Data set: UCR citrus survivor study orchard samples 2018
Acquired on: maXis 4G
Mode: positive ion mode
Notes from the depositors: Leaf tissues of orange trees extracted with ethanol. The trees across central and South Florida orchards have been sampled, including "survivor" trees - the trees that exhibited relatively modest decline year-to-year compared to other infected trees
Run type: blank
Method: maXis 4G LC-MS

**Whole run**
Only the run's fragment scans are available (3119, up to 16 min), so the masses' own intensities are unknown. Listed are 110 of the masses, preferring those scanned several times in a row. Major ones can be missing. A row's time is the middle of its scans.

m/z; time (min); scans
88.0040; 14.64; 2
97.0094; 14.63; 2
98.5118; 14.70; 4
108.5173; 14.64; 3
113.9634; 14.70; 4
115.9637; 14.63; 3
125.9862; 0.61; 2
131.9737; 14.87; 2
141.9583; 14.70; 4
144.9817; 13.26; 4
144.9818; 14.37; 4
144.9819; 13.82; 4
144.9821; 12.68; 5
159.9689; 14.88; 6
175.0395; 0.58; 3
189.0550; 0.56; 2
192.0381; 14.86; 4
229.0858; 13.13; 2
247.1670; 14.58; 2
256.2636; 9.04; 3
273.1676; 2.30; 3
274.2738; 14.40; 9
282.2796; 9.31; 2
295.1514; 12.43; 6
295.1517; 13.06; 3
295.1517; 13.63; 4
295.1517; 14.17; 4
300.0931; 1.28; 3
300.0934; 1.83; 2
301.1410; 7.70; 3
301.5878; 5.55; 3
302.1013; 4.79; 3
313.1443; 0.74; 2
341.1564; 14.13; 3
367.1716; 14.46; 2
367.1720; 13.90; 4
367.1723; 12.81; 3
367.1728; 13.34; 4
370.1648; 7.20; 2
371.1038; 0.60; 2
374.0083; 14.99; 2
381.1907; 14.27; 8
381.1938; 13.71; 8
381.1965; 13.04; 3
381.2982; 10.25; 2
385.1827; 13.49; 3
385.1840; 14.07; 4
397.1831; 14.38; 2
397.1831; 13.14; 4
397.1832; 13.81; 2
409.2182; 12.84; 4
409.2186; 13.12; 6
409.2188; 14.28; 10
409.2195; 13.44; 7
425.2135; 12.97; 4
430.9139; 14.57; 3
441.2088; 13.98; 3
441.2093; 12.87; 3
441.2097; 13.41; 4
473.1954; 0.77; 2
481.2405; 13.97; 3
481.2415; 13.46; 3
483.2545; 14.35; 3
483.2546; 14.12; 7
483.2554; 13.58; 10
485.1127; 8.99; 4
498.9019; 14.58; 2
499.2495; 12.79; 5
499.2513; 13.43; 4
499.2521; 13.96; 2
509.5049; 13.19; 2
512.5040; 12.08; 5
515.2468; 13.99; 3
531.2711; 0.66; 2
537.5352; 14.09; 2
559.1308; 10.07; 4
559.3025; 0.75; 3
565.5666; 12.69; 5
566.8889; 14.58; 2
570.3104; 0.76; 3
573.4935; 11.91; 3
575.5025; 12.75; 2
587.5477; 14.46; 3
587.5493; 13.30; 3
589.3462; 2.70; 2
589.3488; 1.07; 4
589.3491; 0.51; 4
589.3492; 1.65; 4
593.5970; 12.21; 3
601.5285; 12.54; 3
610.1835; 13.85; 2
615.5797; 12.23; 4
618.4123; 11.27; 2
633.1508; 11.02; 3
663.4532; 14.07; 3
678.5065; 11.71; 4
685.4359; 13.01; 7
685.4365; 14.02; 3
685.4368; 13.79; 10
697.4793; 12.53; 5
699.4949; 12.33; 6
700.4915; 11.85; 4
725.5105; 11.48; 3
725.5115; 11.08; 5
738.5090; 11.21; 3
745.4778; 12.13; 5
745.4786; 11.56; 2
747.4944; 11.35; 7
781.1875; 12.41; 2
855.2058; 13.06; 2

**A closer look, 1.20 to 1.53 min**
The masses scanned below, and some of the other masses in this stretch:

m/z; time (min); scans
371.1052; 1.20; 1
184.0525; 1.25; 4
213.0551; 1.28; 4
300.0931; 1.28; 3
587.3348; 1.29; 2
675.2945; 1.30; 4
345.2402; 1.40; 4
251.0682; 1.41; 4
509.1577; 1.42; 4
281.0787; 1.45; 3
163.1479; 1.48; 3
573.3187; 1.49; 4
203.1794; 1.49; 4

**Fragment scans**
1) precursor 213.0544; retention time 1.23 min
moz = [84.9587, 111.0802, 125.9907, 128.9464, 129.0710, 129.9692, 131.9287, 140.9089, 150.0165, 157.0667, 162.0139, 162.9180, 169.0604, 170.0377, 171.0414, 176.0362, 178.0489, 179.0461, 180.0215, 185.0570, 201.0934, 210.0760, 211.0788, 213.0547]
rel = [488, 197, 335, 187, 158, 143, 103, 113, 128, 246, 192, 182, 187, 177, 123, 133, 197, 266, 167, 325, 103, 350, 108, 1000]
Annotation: Ion formula probably C13H9O3+. The call may need more than this one scan. Much of the strong signal is not assigned to this ion.

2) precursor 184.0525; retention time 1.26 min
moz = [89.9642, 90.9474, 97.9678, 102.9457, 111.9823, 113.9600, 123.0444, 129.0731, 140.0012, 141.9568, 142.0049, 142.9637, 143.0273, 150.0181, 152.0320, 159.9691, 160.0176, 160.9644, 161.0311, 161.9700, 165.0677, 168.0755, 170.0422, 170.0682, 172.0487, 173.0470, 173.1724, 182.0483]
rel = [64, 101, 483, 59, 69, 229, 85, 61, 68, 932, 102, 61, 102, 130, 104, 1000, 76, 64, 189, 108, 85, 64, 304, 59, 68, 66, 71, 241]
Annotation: Losses from the precursor: C3H6 to 142.0049. Formula: undetermined. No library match.

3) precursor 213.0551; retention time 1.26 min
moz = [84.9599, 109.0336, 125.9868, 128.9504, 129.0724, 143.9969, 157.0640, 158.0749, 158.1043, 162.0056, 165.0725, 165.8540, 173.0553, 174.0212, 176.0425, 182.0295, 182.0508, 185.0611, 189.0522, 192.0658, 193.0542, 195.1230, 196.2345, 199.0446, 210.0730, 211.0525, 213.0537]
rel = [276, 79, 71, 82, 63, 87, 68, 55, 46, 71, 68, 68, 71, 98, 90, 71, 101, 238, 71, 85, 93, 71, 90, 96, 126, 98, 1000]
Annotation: Losses from the precursor: CO to 185.0611. Formula: undetermined. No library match.

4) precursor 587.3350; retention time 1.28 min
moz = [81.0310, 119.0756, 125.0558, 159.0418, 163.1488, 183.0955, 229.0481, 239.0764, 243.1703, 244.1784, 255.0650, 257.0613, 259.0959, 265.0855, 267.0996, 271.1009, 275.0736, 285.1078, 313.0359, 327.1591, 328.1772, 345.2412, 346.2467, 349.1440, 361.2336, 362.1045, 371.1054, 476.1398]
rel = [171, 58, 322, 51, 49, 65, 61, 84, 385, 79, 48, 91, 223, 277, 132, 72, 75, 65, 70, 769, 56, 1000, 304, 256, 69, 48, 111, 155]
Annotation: Ion C35H48NaO6+, likely [M+Na]+ of C35H48O6; structure open. Confidence 0.84.
Assigned peaks: m/z 361.2336 C20H34NaO4+; m/z 349.1440 C22H21O4+; m/z 327.1591 C20H23O4+; m/z 267.0996 C15H16NaO3+; m/z 265.0855 C17H13O3+; m/z 259.0959 C15H15O4+; m/z 255.0650 C15H11O4+; m/z 229.0481 C11H10NaO4+; m/z 163.1488 C12H19+; m/z 159.0418 C8H8NaO2+; m/z 81.0310 C3H6NaO+

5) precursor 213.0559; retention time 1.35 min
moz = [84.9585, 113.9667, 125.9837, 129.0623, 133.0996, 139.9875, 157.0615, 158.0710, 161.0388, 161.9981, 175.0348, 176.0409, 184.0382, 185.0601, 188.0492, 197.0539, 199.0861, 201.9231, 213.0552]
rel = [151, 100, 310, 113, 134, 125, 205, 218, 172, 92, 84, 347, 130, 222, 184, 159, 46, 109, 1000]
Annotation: Losses from the precursor: CO to 185.0601, SO3 to 133.0996. Formula: undetermined. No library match.

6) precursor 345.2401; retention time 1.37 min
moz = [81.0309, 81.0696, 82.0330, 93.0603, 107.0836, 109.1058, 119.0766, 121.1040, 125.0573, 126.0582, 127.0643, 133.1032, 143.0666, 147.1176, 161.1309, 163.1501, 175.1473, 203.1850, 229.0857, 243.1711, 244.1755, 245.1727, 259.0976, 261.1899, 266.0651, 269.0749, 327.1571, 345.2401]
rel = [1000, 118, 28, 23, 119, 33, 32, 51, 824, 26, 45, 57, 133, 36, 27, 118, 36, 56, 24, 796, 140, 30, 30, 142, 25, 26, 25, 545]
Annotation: Ion C20H34NaO3+, likely [M+Na]+ of C20H34O3; structure open. Confidence 0.83.
Structure candidates for C20H34O3 [M+Na]+, most likely first: CC(C)CC(=O)OC1CC2(C)OC(C)(C)C1CC1C(C)CCC12, p=0.11; CC1=CCC2(C)CCC(O)(C(C)C)C2C(OC(=O)CC(C)C)C1, p=0.05; CCC(C)C(=O)OC(C)(C)C12CC3CC(C1)C(C(C)(C)O)(C3)C2, p=0.04; not listed, p=0.80
Assigned peaks: m/z 345.2401 precursor; m/z 243.1711 C15H24NaO+; m/z 125.0573 C5H10NaO2+; m/z 81.0696 C6H9+; m/z 81.0309 C3H6NaO+

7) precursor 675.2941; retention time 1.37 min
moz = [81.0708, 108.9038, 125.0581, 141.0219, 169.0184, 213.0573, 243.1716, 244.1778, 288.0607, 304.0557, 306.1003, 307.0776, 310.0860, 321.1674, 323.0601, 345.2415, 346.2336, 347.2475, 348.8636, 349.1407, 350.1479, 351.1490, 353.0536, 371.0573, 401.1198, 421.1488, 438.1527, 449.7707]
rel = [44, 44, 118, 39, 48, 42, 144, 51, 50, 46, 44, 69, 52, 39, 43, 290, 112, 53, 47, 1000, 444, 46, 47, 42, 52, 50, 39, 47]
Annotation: Ion formula probably C40H44NaO8+. This ion alone may not settle the call. Confidence 0.52.
Assigned peaks: m/z 401.1198 C19H22NaO8+; m/z 350.1479 C20H23NaO4+•; m/z 349.1407 C20H22NaO4+; m/z 307.0776 C13H16NaO7+; m/z 243.1716 C15H24NaO+; m/z 125.0581 C5H10NaO2+; m/z 81.0708 C6H9+

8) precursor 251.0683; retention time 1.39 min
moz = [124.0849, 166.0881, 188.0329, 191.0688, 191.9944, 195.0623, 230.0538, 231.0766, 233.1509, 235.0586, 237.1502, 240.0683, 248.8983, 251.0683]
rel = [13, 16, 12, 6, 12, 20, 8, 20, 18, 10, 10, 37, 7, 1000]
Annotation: Ion formula probably C14H12NaO3+. A better scan would help confirm this.

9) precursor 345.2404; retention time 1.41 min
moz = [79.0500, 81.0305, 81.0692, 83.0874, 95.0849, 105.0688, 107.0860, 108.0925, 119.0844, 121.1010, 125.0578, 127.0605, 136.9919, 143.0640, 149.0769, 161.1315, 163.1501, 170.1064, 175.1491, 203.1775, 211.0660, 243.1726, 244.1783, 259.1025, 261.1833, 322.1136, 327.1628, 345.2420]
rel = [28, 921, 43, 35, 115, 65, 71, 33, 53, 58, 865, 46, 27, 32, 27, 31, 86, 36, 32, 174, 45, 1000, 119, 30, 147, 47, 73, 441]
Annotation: Ion C20H34NaO3+, likely [M+Na]+ of C20H34O3; structure open. Confidence 0.83.
Structure candidates for C20H34O3 [M+Na]+, most likely first: CC(C)CC(=O)OC1CC2(C)OC(C)(C)C1CC1C(C)CCC12, p=0.11; CC1=CCC2(C)CCC(O)(C(C)C)C2C(OC(=O)CC(C)C)C1, p=0.05; CCC(C)C(=O)OC(C)(C)C12CC3CC(C1)C(C(C)(C)O)(C3)C2, p=0.04; not listed, p=0.80
Assigned peaks: m/z 345.2420 precursor; m/z 243.1726 C15H24NaO+; m/z 125.0578 C5H10NaO2+; m/z 121.1010 C9H13+; m/z 107.0860 C8H11+; m/z 95.0849 C7H11+; m/z 81.0692 C6H9+; m/z 81.0305 C3H6NaO+

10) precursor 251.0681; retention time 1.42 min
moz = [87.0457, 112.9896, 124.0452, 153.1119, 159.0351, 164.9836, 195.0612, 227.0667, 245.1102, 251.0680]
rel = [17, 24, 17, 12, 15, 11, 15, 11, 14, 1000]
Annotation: Ion formula probably C14H12NaO3+. A better scan would help confirm this.

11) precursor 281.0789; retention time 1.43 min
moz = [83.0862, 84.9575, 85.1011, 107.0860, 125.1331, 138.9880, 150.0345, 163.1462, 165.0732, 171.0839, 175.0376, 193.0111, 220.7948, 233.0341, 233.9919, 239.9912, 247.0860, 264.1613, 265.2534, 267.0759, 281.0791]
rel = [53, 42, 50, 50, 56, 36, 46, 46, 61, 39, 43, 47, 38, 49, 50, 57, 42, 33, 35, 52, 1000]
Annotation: Ion formula probably C15H14NaO4+. A better scan would help confirm this.

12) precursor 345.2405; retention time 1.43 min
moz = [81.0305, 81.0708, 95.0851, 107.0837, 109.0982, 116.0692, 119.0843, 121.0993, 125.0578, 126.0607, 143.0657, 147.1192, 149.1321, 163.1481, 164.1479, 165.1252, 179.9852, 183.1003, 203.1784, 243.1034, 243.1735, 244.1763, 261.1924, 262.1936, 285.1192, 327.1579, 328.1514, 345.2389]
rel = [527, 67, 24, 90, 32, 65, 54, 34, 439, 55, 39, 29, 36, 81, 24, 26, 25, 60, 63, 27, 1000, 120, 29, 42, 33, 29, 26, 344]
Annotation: Ion C20H34NaO3+, likely [M+Na]+ of C20H34O3; structure open. Confidence 0.83.
Structure candidates for C20H34O3 [M+Na]+, most likely first: CC(C)CC(=O)OC1CC2(C)OC(C)(C)C1CC1C(C)CCC12, p=0.11; CC1=CCC2(C)CCC(O)(C(C)C)C2C(OC(=O)CC(C)C)C1, p=0.05; CCC(C)C(=O)OC(C)(C)C12CC3CC(C1)C(C(C)(C)O)(C3)C2, p=0.04; not listed, p=0.80
Assigned peaks: m/z 345.2389 precursor; m/z 243.1735 C17H23O+; m/z 203.1784 C15H23+; m/z 163.1481 C12H19+; m/z 125.0578 C5H10NaO2+; m/z 81.0708 C6H9+; m/z 81.0305 C3H6NaO+

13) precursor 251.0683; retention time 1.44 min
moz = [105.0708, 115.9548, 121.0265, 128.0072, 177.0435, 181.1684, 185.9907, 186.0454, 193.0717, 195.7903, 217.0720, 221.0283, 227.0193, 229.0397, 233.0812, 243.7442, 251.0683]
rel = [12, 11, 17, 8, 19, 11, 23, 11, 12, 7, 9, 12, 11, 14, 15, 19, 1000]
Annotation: Ion formula probably C14H12NaO3+. A better scan would help confirm this.

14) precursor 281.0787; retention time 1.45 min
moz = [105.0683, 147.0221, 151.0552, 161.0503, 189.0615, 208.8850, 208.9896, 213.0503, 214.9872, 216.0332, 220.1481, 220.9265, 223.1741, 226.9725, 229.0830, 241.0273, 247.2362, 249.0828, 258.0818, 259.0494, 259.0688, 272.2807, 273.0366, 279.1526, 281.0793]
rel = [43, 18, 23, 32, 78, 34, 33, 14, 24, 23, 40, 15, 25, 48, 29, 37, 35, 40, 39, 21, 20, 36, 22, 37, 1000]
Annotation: Ion formula probably C15H14NaO4+. A better scan would help confirm this.

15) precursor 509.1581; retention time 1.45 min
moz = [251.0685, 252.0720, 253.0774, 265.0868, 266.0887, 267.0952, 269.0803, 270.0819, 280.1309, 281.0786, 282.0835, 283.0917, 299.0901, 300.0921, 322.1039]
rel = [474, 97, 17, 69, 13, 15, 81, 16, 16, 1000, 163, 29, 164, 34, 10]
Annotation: Ranked ion formulas (unconfirmed): C23H29N2O9S+, score 0.09. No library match.

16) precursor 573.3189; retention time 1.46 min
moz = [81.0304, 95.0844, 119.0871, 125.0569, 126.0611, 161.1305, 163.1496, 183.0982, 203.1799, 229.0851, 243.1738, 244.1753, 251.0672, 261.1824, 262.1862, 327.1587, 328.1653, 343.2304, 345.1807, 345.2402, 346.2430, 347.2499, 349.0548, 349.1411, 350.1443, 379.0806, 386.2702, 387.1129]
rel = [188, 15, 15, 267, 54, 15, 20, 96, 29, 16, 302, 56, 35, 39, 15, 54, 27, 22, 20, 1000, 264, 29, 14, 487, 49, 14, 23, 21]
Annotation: Ion formula probably C34H46NaO6+. Confidence 0.57.
Assigned peaks: m/z 349.1411 C20H22NaO4+; m/z 345.2402 C20H34NaO3+; m/z 327.1587 C20H23O4+; m/z 243.1738 C17H23O+; m/z 183.0982 C8H16NaO3+; m/z 125.0569 C5H10NaO2+; m/z 81.0304 C3H6NaO+

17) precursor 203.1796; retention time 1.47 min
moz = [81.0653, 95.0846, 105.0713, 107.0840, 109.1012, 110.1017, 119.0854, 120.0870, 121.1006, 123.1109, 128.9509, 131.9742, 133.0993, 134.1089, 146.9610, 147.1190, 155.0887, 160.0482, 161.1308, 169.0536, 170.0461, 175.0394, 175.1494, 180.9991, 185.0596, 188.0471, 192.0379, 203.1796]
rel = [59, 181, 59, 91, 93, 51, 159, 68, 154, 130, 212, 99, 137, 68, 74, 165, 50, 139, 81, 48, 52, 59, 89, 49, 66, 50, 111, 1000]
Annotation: Composition C15H23+; not identified further.

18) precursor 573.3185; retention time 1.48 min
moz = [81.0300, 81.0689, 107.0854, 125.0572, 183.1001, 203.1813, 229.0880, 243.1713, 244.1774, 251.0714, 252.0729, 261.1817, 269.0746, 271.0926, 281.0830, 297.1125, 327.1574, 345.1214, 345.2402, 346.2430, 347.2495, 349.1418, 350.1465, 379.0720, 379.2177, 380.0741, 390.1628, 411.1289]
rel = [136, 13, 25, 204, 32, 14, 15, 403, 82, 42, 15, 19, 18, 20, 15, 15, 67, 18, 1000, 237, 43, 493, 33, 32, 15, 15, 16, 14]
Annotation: Ion formula probably C34H46NaO6+. Confidence 0.57.
Assigned peaks: m/z 345.2402 C20H34NaO3+; m/z 251.0714 C16H11O3+; m/z 243.1713 C15H24NaO+; m/z 125.0572 C5H10NaO2+

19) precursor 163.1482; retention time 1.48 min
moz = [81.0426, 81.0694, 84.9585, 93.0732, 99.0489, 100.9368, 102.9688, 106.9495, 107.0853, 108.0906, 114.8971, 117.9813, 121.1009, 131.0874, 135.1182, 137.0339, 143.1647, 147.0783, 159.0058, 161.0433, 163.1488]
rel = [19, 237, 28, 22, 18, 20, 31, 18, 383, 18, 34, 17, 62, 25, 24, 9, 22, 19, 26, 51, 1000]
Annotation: Composition C12H19+; not identified further. A better scan would help confirm this. Confidence 0.98.
Assigned peaks: m/z 163.1488 precursor; m/z 121.1009 C9H13+; m/z 107.0853 C8H11+; m/z 81.0694 C6H9+

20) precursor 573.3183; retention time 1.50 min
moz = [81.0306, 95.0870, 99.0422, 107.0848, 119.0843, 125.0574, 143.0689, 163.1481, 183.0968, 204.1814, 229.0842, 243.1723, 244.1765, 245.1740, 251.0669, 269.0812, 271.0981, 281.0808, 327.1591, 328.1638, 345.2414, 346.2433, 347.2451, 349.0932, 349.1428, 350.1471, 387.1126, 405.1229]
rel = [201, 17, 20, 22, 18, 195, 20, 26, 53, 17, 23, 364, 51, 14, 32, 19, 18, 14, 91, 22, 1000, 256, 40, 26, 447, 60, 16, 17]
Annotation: Ion formula probably C34H46NaO6+. Confidence 0.57.
Assigned peaks: m/z 349.1428 C22H21O4+; m/z 327.1591 C20H23O4+; m/z 243.1723 C15H24NaO+; m/z 125.0574 C5H10NaO2+; m/z 81.0306 C3H6NaO+

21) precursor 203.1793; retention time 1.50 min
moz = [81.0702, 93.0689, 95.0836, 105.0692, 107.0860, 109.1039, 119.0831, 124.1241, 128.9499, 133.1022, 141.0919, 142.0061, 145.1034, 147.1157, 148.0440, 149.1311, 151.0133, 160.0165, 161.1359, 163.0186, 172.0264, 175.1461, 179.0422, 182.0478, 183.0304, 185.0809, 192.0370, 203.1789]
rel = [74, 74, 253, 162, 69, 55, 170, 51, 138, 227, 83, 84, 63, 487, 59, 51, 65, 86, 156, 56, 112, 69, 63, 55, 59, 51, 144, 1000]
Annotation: Composition C15H23+; not identified further.

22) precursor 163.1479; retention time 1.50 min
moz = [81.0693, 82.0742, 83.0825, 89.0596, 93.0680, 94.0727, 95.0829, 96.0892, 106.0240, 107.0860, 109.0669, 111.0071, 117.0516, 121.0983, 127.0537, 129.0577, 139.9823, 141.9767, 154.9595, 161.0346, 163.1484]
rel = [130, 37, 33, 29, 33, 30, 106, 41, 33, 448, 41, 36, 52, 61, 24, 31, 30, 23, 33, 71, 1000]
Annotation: Composition C12H19+; not identified further. A better scan would help confirm this. Confidence 0.98.
Assigned peaks: m/z 163.1484 precursor; m/z 107.0860 C8H11+; m/z 81.0693 C6H9+

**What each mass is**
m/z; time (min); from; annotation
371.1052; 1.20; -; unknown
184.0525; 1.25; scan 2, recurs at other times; unknown (perhaps background, or a peak's tail)
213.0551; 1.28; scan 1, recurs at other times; tentatively C13H9O3+ (the spectrum may be mixed) (perhaps background, or a peak's tail)
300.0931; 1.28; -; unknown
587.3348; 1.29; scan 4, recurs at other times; probably C35H48O6 [M+Na]+ (perhaps background, or a peak's tail)
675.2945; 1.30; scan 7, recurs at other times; tentatively C40H44NaO8+ (perhaps background, or a peak's tail)
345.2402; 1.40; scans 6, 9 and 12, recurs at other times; probably C20H34O3 [M+Na]+ (perhaps background, or a peak's tail)
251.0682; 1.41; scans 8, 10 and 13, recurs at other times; tentatively C14H12NaO3+ (perhaps background, or a peak's tail)
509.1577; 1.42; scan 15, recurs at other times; unknown (perhaps background, or a peak's tail)
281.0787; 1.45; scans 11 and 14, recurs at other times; tentatively C15H14NaO4+ (perhaps background, or a peak's tail)
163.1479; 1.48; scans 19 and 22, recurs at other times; probably C12H19+ (perhaps background, or a peak's tail)
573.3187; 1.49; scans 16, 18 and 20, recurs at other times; tentatively C34H46NaO6+ (perhaps background, or a peak's tail)
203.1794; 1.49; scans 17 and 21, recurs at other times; probably C15H23+ (perhaps background, or a peak's tail)